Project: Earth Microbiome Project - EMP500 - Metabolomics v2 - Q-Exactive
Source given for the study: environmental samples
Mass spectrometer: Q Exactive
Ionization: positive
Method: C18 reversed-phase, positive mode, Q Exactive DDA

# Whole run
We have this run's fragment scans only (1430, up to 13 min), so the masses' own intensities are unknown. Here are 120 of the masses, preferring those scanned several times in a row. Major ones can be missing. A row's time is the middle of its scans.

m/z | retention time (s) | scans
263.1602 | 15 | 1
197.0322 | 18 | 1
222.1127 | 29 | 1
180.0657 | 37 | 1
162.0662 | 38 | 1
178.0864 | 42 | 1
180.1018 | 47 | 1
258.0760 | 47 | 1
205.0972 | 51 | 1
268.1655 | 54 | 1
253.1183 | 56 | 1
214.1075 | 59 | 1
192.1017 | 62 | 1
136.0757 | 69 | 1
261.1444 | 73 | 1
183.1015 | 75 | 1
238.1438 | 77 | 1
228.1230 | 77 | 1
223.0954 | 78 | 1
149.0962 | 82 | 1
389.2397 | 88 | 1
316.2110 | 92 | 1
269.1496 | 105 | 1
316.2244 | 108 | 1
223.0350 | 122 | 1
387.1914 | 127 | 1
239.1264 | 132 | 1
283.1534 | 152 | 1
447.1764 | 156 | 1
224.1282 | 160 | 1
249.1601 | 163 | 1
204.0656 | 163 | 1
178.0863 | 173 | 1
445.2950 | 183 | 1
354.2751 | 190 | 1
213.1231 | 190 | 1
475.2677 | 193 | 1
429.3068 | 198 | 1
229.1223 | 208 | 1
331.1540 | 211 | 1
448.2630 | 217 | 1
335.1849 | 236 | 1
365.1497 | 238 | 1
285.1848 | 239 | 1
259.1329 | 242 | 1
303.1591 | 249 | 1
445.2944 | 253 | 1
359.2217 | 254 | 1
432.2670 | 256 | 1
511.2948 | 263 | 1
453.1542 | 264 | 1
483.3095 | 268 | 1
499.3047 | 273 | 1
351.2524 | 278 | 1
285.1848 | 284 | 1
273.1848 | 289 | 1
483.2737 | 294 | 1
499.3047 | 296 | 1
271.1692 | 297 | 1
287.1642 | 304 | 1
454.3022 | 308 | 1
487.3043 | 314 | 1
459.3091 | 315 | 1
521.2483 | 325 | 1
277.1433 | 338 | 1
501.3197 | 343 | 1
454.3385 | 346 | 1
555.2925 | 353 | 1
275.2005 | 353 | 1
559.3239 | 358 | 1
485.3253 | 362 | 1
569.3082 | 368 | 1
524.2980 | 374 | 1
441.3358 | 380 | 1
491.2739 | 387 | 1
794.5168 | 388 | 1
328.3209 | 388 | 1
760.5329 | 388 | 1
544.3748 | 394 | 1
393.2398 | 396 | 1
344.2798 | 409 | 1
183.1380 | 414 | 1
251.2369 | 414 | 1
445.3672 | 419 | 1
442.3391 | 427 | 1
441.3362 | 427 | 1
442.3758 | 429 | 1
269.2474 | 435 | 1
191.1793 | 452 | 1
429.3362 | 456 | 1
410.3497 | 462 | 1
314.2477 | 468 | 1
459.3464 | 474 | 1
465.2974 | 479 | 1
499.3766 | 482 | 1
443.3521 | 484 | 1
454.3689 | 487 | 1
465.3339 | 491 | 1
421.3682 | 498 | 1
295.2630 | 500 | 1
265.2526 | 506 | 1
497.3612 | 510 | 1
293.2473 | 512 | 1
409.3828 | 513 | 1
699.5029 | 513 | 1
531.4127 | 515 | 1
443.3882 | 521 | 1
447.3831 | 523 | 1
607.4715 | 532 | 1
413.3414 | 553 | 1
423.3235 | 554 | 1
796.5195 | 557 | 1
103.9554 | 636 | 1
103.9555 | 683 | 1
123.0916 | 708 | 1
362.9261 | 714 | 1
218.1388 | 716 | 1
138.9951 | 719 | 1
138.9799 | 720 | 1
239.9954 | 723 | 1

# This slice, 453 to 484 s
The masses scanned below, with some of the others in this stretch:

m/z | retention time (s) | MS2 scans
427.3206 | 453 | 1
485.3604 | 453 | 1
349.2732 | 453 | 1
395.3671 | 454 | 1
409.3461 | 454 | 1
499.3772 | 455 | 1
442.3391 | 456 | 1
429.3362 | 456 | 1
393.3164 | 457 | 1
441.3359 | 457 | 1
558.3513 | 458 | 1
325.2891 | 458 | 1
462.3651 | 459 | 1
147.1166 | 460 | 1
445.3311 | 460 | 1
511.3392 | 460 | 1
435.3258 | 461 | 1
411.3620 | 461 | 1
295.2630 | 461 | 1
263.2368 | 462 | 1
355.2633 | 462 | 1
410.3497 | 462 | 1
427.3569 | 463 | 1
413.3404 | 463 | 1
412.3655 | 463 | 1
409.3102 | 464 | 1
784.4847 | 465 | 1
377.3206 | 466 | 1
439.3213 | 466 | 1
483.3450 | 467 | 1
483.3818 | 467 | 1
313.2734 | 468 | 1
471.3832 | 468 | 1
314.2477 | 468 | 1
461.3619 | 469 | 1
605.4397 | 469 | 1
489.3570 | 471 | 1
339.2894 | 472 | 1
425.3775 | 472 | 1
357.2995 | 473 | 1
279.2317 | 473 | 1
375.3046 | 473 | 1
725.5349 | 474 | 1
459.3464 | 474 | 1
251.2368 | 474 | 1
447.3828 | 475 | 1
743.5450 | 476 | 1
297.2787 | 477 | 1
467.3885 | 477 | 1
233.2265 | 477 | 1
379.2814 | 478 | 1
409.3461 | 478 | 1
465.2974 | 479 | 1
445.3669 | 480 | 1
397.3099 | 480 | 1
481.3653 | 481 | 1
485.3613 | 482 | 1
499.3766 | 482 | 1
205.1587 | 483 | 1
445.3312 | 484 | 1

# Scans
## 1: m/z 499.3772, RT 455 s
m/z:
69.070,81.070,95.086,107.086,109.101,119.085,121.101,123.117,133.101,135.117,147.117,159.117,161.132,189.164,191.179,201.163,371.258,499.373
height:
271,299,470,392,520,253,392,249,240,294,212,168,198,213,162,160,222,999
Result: C32H50O4, [M+H]+: 2a-Acetoxy-3,22-stictandione or an isomer (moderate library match). CC(=O)OC1CC2(C)C(CCC3(C)C2CCC2C4(C)CCC(C)(C)C(=O)C4CCC23C)C(C)(C)C1=O.
Peaks: m/z 69.070 C5H9+ | m/z 81.070 C6H9+ | m/z 95.086 C7H11+ | m/z 107.086 C8H11+ | m/z 109.101 C8H13+ | m/z 119.085 C9H11+ | m/z 189.164 C14H21+ | m/z 191.179 C14H23+ | m/z 201.163 C15H21+ | m/z 499.373 C32H51O4+ (precursor)

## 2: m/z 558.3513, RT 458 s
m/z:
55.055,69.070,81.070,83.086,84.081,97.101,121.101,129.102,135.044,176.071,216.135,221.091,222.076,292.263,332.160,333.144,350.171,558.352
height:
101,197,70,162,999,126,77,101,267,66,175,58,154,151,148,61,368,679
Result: Fragments with one fitting formula: 129.102 C6H13N2O+, 97.101 C7H13+, 84.081 C5H10N+, 83.086 C6H11+, 81.070 C6H9+, 69.070 C5H9+, 55.055 C4H7+. Formula: undetermined. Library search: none.

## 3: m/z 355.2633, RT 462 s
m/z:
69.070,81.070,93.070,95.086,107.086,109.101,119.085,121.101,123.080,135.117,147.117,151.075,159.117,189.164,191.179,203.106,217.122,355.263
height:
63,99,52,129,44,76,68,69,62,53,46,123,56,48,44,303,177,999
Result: The ion is C24H35O2+.
Peaks: m/z 69.070 C5H9+ | m/z 81.070 C6H9+ | m/z 93.070 C7H9+ | m/z 95.086 C7H11+ | m/z 107.086 C8H11+ | m/z 109.101 C8H13+ | m/z 119.085 C9H11+ | m/z 123.080 C8H11O+ | m/z 151.075 C9H11O2+ | m/z 189.164 C14H21+ (C10H14O2 lost) | m/z 191.179 C14H23+ (C10H12O2 lost) | m/z 203.106 C13H15O2+ (C11H20 lost) | m/z 217.122 C14H17O2+ (C10H18 lost) | m/z 355.263 C24H35O2+ (precursor)

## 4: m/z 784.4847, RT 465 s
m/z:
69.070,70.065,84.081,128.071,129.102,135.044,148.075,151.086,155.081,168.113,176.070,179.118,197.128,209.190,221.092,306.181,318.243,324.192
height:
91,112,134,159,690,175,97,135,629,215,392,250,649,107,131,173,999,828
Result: Fragments with one fitting formula: 168.113 C8H14N3O+, 155.081 C7H11N2O2+, 151.086 C8H11N2O+, 129.102 C6H13N2O+, 128.071 C6H10NO2+, 84.081 C5H10N+, 70.065 C4H8N+, 69.070 C5H9+. Formula: undetermined. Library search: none.

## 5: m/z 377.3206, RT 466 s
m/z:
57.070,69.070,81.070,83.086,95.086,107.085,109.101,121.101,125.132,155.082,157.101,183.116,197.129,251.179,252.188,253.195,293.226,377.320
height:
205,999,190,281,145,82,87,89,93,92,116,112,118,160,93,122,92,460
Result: The ion is C28H41+.
Peaks: m/z 57.070 C4H9+ | m/z 69.070 C5H9+ | m/z 81.070 C6H9+ | m/z 83.086 C6H11+ | m/z 95.086 C7H11+ | m/z 107.085 C8H11+ | m/z 109.101 C8H13+ | m/z 125.132 C9H17+ | m/z 157.101 C12H13+ | m/z 183.116 C14H15+ (C14H26 lost) | m/z 251.179 C19H23+ (C9H18 lost) | m/z 253.195 C19H25+ (C9H16 lost) | m/z 293.226 C22H29+ (C6H12 lost) | m/z 377.320 C28H41+ (precursor)

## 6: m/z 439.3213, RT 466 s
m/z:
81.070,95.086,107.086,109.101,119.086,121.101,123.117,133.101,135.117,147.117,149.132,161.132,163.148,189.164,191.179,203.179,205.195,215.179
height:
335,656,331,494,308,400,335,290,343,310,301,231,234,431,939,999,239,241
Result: The ion is C29H43O3+.
Peaks: m/z 81.070 C6H9+ | m/z 95.086 C7H11+ | m/z 107.086 C8H11+ | m/z 109.101 C8H13+ | m/z 119.086 C9H11+ | m/z 149.132 C11H17+ | m/z 163.148 C12H19+ | m/z 189.164 C14H21+ | m/z 191.179 C14H23+ | m/z 203.179 C15H23+ | m/z 205.195 C15H25+ | m/z 215.179 C16H23+

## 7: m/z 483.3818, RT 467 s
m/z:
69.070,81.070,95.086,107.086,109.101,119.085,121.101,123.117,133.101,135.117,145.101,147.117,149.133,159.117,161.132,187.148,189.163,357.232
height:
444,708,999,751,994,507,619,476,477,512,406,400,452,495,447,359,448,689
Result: Ion C32H51O3+, likely [M+H]+ of C32H50O3; structure open. Class: Prenol lipids.
Peaks: m/z 69.070 C5H9+ | m/z 81.070 C6H9+ | m/z 95.086 C7H11+ | m/z 107.086 C8H11+ | m/z 109.101 C8H13+ | m/z 119.085 C9H11+ | m/z 149.133 C11H17+ | m/z 187.148 C14H19+ | m/z 189.163 C14H21+

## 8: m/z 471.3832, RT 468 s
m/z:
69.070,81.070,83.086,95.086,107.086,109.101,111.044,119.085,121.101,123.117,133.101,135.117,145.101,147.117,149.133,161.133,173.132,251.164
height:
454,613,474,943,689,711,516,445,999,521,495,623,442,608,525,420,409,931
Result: Level 3: related to the [M+H-H2O]+ ion of Protopanaxadiol, CC(C)=CCCC(C)(O)C1CCC2(C)C1C(O)CC1C3(C)CCC(O)C(C)(C)C3CCC12C, with +CO (+27.9949 Da). 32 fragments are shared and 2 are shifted. Ion formula C31H51O3+. The link is tentative.
Peaks: m/z 69.070 C5H9+ | m/z 81.070 C6H9+ | m/z 83.086 C6H11+ | m/z 95.086 C7H11+ | m/z 107.086 C8H11+ | m/z 109.101 C8H13+ | m/z 119.085 C9H11+ | m/z 149.133 C11H17+

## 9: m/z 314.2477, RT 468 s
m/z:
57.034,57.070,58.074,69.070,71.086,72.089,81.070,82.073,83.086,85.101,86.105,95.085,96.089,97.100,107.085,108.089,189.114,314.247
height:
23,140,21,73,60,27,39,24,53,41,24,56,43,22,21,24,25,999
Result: Tentative composition C21H32NO+.
Peaks: m/z 57.034 C3H5O+ | m/z 57.070 C4H9+ | m/z 69.070 C5H9+ | m/z 71.086 C5H11+ | m/z 81.070 C6H9+ | m/z 83.086 C6H11+ | m/z 85.101 C6H13+ | m/z 95.085 C7H11+ | m/z 97.100 C7H13+ | m/z 107.085 C8H11+ | m/z 189.114 C12H15NO+• | m/z 314.247 C21H32NO+ (precursor)

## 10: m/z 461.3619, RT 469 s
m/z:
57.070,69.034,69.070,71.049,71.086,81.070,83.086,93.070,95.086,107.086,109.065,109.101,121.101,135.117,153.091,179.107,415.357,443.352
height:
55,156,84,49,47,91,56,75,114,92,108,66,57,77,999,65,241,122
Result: The ion is C29H49O4+.
Peaks: m/z 57.070 C4H9+ | m/z 69.034 C4H5O+ | m/z 69.070 C5H9+ | m/z 71.049 C4H7O+ | m/z 71.086 C5H11+ | m/z 81.070 C6H9+ | m/z 83.086 C6H11+ | m/z 93.070 C7H9+ | m/z 95.086 C7H11+ | m/z 107.086 C8H11+ | m/z 109.065 C7H9O+ | m/z 109.101 C8H13+ | m/z 153.091 C9H13O2+ | m/z 179.107 C11H15O2+ | m/z 415.357 C28H47O2+ (CH2O2 lost) | m/z 443.352 C29H47O3+ (H2O lost)

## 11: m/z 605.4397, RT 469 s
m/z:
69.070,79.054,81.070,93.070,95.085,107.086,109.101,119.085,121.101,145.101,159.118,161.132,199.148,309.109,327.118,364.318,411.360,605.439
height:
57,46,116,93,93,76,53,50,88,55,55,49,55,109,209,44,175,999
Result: Tentative composition C36H61O7+. This scan alone may not settle the call.
Peaks: m/z 69.070 C5H9+ | m/z 79.054 C6H7+ | m/z 81.070 C6H9+ | m/z 93.070 C7H9+ | m/z 95.085 C7H11+ | m/z 107.086 C8H11+ | m/z 109.101 C8H13+ | m/z 119.085 C9H11+ | m/z 199.148 C15H19+ | m/z 605.439 C36H61O7+ (precursor)

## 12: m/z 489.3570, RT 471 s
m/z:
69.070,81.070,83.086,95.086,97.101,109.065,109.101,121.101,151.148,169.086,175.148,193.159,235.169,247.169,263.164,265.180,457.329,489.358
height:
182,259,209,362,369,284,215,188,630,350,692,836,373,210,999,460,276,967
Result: The ion is C30H49O5+.
Peaks: m/z 69.070 C5H9+ | m/z 81.070 C6H9+ | m/z 83.086 C6H11+ | m/z 95.086 C7H11+ | m/z 97.101 C7H13+ | m/z 109.065 C7H9O+ | m/z 109.101 C8H13+ | m/z 151.148 C11H19+ | m/z 169.086 C9H13O3+ | m/z 175.148 C13H19+ | m/z 193.159 C13H21O+ | m/z 235.169 C15H23O2+ | m/z 247.169 C16H23O2+ | m/z 263.164 C16H23O3+ | m/z 265.180 C16H25O3+ | m/z 489.358 C30H49O5+ (precursor)

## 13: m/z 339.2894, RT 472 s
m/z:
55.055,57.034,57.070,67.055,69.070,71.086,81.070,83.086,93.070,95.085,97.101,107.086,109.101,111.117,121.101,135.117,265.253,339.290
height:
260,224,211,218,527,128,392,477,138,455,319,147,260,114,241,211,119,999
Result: The ion is C21H39O3+.
Peaks: m/z 55.055 C4H7+ | m/z 57.034 C3H5O+ | m/z 57.070 C4H9+ | m/z 67.055 C5H7+ | m/z 69.070 C5H9+ | m/z 71.086 C5H11+ | m/z 81.070 C6H9+ | m/z 83.086 C6H11+ | m/z 93.070 C7H9+ | m/z 95.085 C7H11+ | m/z 97.101 C7H13+ | m/z 107.086 C8H11+ | m/z 109.101 C8H13+ | m/z 111.117 C8H15+ | m/z 265.253 C18H33O+ (C3H6O2 lost) | m/z 339.290 C21H39O3+ (precursor)

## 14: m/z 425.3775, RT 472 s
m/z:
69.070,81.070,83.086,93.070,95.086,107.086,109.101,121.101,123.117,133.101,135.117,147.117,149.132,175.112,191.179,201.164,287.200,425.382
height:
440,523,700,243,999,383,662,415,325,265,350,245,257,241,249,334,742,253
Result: The ion is C30H49O+.
Peaks: m/z 69.070 C5H9+ | m/z 81.070 C6H9+ | m/z 83.086 C6H11+ | m/z 93.070 C7H9+ | m/z 95.086 C7H11+ | m/z 107.086 C8H11+ | m/z 109.101 C8H13+ | m/z 149.132 C11H17+ | m/z 175.112 C12H15O+ | m/z 191.179 C14H23+ | m/z 201.164 C15H21+ | m/z 425.382 C30H49O+ (precursor)

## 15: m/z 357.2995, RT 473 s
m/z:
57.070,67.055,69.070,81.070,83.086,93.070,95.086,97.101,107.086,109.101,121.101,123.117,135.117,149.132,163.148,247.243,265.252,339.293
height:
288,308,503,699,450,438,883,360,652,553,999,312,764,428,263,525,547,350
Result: Lipid MG 18:1 (C21H40O4, [M+H]+); chains and positions are not fixed.
Peaks: m/z 57.070 C4H9+ | m/z 67.055 C5H7+ | m/z 69.070 C5H9+ | m/z 81.070 C6H9+ | m/z 83.086 C6H11+ | m/z 93.070 C7H9+ | m/z 95.086 C7H11+ | m/z 97.101 C7H13+ | m/z 107.086 C8H11+ | m/z 109.101 C8H13+ | m/z 149.132 C11H17+ | m/z 163.148 C12H19+ | m/z 247.243 C18H31+ | m/z 265.252 C18H33O+ (C3H8O3 lost)

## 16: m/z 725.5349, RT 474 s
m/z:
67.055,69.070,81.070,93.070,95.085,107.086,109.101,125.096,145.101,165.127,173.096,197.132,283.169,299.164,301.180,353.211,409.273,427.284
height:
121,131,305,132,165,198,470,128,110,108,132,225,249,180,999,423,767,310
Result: Formula candidates: C45H73O7+, score 0.82. Top candidate: [M+H]+ of C45H72O7. Under C45H73O7+: fragment formulas: 427.284 C27H39O4+, 409.273 C27H37O3+, 353.211 C23H29O3+, 301.180 C19H25O3+, 299.164 C19H23O3+, 283.169 C19H23O2+, 197.132 C15H17+, 173.096 C12H13O+, 165.127 C11H17O+, 125.096 C8H13O+, 109.101 C8H13+, 107.086 C8H11+, 95.085 C7H11+, 93.070 C7H9+, 81.070 C6H9+, 69.070 C5H9+, 67.055 C5H7+. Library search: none.

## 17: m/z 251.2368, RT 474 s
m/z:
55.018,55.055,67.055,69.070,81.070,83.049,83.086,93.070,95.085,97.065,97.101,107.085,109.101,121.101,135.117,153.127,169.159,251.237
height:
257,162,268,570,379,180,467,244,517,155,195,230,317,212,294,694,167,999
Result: The ion is C17H31O+. Class: Organooxygen compounds.
Peaks: m/z 55.018 C3H3O+ (C14H28 lost) | m/z 55.055 C4H7+ (C13H24O lost) | m/z 67.055 C5H7+ (C12H24O lost) | m/z 69.070 C5H9+ (C12H22O lost) | m/z 81.070 C6H9+ (C11H22O lost) | m/z 83.049 C5H7O+ (C12H24 lost) | m/z 83.086 C6H11+ (C11H20O lost) | m/z 93.070 C7H9+ (C10H22O lost) | m/z 95.085 C7H11+ (C10H20O lost) | m/z 97.065 C6H9O+ (C11H22 lost) | m/z 97.101 C7H13+ (C10H18O lost) | m/z 107.085 C8H11+ (C9H20O lost) | m/z 109.101 C8H13+ (C9H18O lost) | m/z 153.127 C10H17O+ (C7H14 lost) | m/z 169.159 C11H21O+ (C6H10 lost) | m/z 251.237 C17H31O+ (precursor)

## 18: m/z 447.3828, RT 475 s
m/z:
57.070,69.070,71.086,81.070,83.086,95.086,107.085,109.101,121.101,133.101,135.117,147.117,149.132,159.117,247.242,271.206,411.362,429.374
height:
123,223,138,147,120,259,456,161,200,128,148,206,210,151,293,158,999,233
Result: Ion C29H51O3+, likely [M+H]+ of C29H50O3; structure open.
Peaks: m/z 57.070 C4H9+ | m/z 69.070 C5H9+ | m/z 71.086 C5H11+ | m/z 81.070 C6H9+ | m/z 83.086 C6H11+ | m/z 95.086 C7H11+ | m/z 107.085 C8H11+ | m/z 109.101 C8H13+ | m/z 149.132 C11H17+ | m/z 247.242 C18H31+ | m/z 411.362 C29H47O+ (2 H2O lost) | m/z 429.374 C29H49O2+ (H2O lost)

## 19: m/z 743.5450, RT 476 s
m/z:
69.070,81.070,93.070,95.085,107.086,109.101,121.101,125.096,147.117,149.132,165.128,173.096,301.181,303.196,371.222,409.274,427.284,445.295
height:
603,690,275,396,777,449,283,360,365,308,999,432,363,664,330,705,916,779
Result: Tentative composition C45H75O8+.
Peaks: m/z 69.070 C5H9+ | m/z 81.070 C6H9+ | m/z 93.070 C7H9+ | m/z 95.085 C7H11+ | m/z 107.086 C8H11+ | m/z 109.101 C8H13+ | m/z 125.096 C8H13O+ | m/z 149.132 C11H17+ | m/z 165.128 C11H17O+ | m/z 173.096 C12H13O+ | m/z 301.181 C19H25O3+ | m/z 303.196 C19H27O3+ | m/z 371.222 C23H31O4+ | m/z 409.274 C27H37O3+ | m/z 427.284 C27H39O4+ | m/z 445.295 C27H41O5+

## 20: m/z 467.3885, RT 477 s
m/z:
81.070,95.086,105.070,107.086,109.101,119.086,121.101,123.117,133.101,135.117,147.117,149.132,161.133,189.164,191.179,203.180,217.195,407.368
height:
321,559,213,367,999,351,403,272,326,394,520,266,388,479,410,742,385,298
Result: The ion is C32H51O2+. Class: Prenol lipids.
Peaks: m/z 81.070 C6H9+ | m/z 95.086 C7H11+ | m/z 105.070 C8H9+ | m/z 107.086 C8H11+ | m/z 109.101 C8H13+ | m/z 119.086 C9H11+ | m/z 149.132 C11H17+ | m/z 189.164 C14H21+ | m/z 191.179 C14H23+ | m/z 203.180 C15H23+ | m/z 217.195 C16H25+ | m/z 407.368 C30H47+ (C2H4O2 lost)

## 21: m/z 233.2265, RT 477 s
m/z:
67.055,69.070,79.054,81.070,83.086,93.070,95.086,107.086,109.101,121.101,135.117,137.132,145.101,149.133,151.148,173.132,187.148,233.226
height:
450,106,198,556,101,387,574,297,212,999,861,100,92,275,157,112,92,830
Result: The ion is C17H29+.
Peaks: m/z 67.055 C5H7+ (C12H22 lost) | m/z 69.070 C5H9+ (C12H20 lost) | m/z 79.054 C6H7+ (C11H22 lost) | m/z 81.070 C6H9+ (C11H20 lost) | m/z 83.086 C6H11+ (C11H18 lost) | m/z 93.070 C7H9+ (C10H20 lost) | m/z 95.086 C7H11+ (C10H18 lost) | m/z 107.086 C8H11+ (C9H18 lost) | m/z 109.101 C8H13+ (C9H16 lost) | m/z 137.132 C10H17+ (C7H12 lost) | m/z 149.133 C11H17+ (C6H12 lost) | m/z 151.148 C11H19+ (C6H10 lost) | m/z 233.226 C17H29+ (precursor)

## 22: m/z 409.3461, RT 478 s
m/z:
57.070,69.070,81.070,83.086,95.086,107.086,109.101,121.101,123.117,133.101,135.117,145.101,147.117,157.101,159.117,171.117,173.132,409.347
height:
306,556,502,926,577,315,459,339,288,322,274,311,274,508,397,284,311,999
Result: The ion is C29H45O+.
Peaks: m/z 57.070 C4H9+ | m/z 69.070 C5H9+ | m/z 81.070 C6H9+ | m/z 83.086 C6H11+ | m/z 95.086 C7H11+ | m/z 107.086 C8H11+ | m/z 109.101 C8H13+ | m/z 157.101 C12H13+ | m/z 171.117 C13H15+ | m/z 409.347 C29H45O+ (precursor)

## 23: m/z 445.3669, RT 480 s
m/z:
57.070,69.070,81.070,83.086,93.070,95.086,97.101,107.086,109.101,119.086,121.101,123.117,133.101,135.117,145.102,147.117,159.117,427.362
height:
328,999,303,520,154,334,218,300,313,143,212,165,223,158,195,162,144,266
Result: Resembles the [M+H-H2O]+ spectrum of cholestan-6-oxo-3,5-diol (LMST01010126) (CC(C)CCCC(C)C1CCC2C3CC(=O)C4(O)CC(O)CCC4(C)C3CCC12C, m/z 401.3414); the precursor differs by +C2H4O. (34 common, 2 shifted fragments) That gives C29H49O3+. Treat the relationship as a lead only.
Peaks: m/z 57.070 C4H9+ | m/z 69.070 C5H9+ | m/z 81.070 C6H9+ | m/z 83.086 C6H11+ | m/z 93.070 C7H9+ | m/z 95.086 C7H11+ | m/z 97.101 C7H13+ | m/z 107.086 C8H11+ | m/z 109.101 C8H13+ | m/z 119.086 C9H11+

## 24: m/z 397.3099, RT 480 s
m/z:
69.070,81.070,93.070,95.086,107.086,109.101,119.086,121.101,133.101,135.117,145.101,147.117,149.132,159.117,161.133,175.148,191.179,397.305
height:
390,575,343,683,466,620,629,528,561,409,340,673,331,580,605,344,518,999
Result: Level 3: related to the [M+H-H2O]+ ion of Trametenolic acid, CC(C)=CCCC(C(=O)O)C1CCC2(C)C3=C(CCC12C)C1(C)CCC(O)C(C)(C)C1CC3, with -C3H6 (-42.0470 Da). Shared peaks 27, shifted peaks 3. That gives C27H41O2+. The link is tentative.
Peaks: m/z 69.070 C5H9+ | m/z 81.070 C6H9+ | m/z 93.070 C7H9+ | m/z 95.086 C7H11+ | m/z 107.086 C8H11+ | m/z 109.101 C8H13+ | m/z 119.086 C9H11+ | m/z 149.132 C11H17+ | m/z 175.148 C13H19+ | m/z 191.179 C14H23+

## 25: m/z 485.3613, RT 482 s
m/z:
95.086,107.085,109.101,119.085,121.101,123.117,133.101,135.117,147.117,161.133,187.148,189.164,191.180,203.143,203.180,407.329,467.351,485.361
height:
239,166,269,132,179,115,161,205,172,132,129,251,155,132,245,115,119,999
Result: The ion is C31H49O4+.
Peaks: m/z 95.086 C7H11+ | m/z 107.085 C8H11+ | m/z 109.101 C8H13+ | m/z 119.085 C9H11+ | m/z 187.148 C14H19+ | m/z 189.164 C14H21+ | m/z 191.180 C14H23+ | m/z 203.143 C14H19O+ | m/z 203.180 C15H23+ | m/z 467.351 C31H47O3+ (H2O lost) | m/z 485.361 C31H49O4+ (precursor)

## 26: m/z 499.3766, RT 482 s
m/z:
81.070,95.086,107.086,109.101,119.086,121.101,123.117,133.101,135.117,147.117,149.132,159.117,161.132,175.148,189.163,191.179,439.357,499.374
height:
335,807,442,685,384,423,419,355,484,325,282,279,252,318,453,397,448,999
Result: C32H50O4, [M+H]+: 2a-Acetoxy-3,22-stictandione or an isomer (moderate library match). CC(=O)OC1CC2(C)C(CCC3(C)C2CCC2C4(C)CCC(C)(C)C(=O)C4CCC23C)C(C)(C)C1=O.
Peaks: m/z 81.070 C6H9+ | m/z 95.086 C7H11+ | m/z 107.086 C8H11+ | m/z 109.101 C8H13+ | m/z 119.086 C9H11+ | m/z 149.132 C11H17+ | m/z 175.148 C13H19+ | m/z 189.163 C14H21+ | m/z 191.179 C14H23+ | m/z 439.357 C30H47O2+ (C2H4O2 lost) | m/z 499.374 C32H51O4+ (precursor)

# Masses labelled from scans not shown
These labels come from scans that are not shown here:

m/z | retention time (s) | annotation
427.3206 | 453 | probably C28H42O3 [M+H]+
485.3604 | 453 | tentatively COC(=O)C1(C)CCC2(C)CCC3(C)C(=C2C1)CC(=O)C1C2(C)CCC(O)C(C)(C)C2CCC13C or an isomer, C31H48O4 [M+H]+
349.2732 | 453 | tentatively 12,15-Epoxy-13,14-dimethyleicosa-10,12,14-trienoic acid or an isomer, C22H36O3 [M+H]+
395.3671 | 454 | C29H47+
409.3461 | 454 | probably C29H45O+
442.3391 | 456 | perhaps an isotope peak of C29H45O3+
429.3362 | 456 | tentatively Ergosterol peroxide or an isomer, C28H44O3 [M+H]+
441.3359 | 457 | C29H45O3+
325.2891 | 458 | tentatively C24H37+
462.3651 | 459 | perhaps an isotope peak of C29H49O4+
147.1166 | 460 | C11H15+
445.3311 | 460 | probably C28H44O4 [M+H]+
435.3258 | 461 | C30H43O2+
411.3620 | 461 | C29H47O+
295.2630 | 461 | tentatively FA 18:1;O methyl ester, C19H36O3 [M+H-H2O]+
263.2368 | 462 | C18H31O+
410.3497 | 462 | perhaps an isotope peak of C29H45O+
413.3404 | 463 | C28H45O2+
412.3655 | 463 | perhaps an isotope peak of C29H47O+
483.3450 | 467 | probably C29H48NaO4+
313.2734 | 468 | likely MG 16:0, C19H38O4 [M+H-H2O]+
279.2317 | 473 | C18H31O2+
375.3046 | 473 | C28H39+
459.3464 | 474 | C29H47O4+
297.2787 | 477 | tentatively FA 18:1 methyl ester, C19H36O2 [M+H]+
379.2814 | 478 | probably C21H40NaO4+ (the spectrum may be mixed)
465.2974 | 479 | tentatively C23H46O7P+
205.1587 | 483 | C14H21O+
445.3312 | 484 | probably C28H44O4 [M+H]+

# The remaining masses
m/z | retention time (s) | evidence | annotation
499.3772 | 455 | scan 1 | tentatively 2a-Acetoxy-3,22-stictandione or an isomer, C32H50O4 [M+H]+
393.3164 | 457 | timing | probably [M+H-2H2O]+ of the molecule that gives 429.3362 (tentatively Ergosterol peroxide or an isomer)
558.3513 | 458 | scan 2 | unknown
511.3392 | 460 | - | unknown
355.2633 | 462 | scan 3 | C24H35O2+
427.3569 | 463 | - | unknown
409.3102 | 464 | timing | probably [M+H-2H2O]+ of the molecule that gives 445.3311 (C28H44O4)
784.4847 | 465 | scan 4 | unknown
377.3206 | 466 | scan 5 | C28H41+
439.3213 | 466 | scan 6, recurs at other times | C29H43O3+ (perhaps background, or a peak's tail)
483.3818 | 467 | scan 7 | probably C32H50O3 [M+H]+
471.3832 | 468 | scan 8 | C31H51O3+
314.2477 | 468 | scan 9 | tentatively C21H32NO+
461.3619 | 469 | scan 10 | C29H49O4+
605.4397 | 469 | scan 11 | tentatively C36H61O7+
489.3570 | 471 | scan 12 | C30H49O5+
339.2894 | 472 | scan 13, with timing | probably [M+H-H2O]+ of the molecule that gives 357.2995 (MG 18:1)
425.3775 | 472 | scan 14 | C30H49O+
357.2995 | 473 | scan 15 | MG 18:1, C21H40O4 [M+H]+
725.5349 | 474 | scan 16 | unknown
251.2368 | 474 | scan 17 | C17H31O+
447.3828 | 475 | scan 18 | probably C29H50O3 [M+H]+
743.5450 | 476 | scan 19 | tentatively C45H75O8+
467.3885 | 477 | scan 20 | C32H51O2+
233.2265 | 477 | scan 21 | C17H29+
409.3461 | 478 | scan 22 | C29H45O+
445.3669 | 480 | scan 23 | C29H49O3+
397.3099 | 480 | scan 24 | C27H41O2+
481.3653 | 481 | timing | probably [M+H-H2O]+ of the molecule that gives 499.3766 (tentatively 2a-Acetoxy-3,22-stictandione or an isomer)
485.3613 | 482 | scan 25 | C31H49O4+
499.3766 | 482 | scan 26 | tentatively 2a-Acetoxy-3,22-stictandione or an isomer, C32H50O4 [M+H]+

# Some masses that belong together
- At 456 s, 2 masses probably come from one molecule, tentatively Ergosterol peroxide or an isomer (C28H44O3): 429.3362 [M+H]+ and 393.3164 [M+H-2H2O]+.
- At 460 s, 2 masses probably come from one molecule, C28H44O4: 445.3311 [M+H]+ and 409.3102 [M+H-2H2O]+.
- At 473 s, 2 masses probably come from one molecule, MG 18:1 (C21H40O4): 357.2995 [M+H]+ and 339.2894 [M+H-H2O]+.
- At 482 s, 2 masses probably come from one molecule, tentatively 2a-Acetoxy-3,22-stictandione or an isomer (C32H50O4): 499.3766 [M+H]+ and 481.3653 [M+H-H2O]+.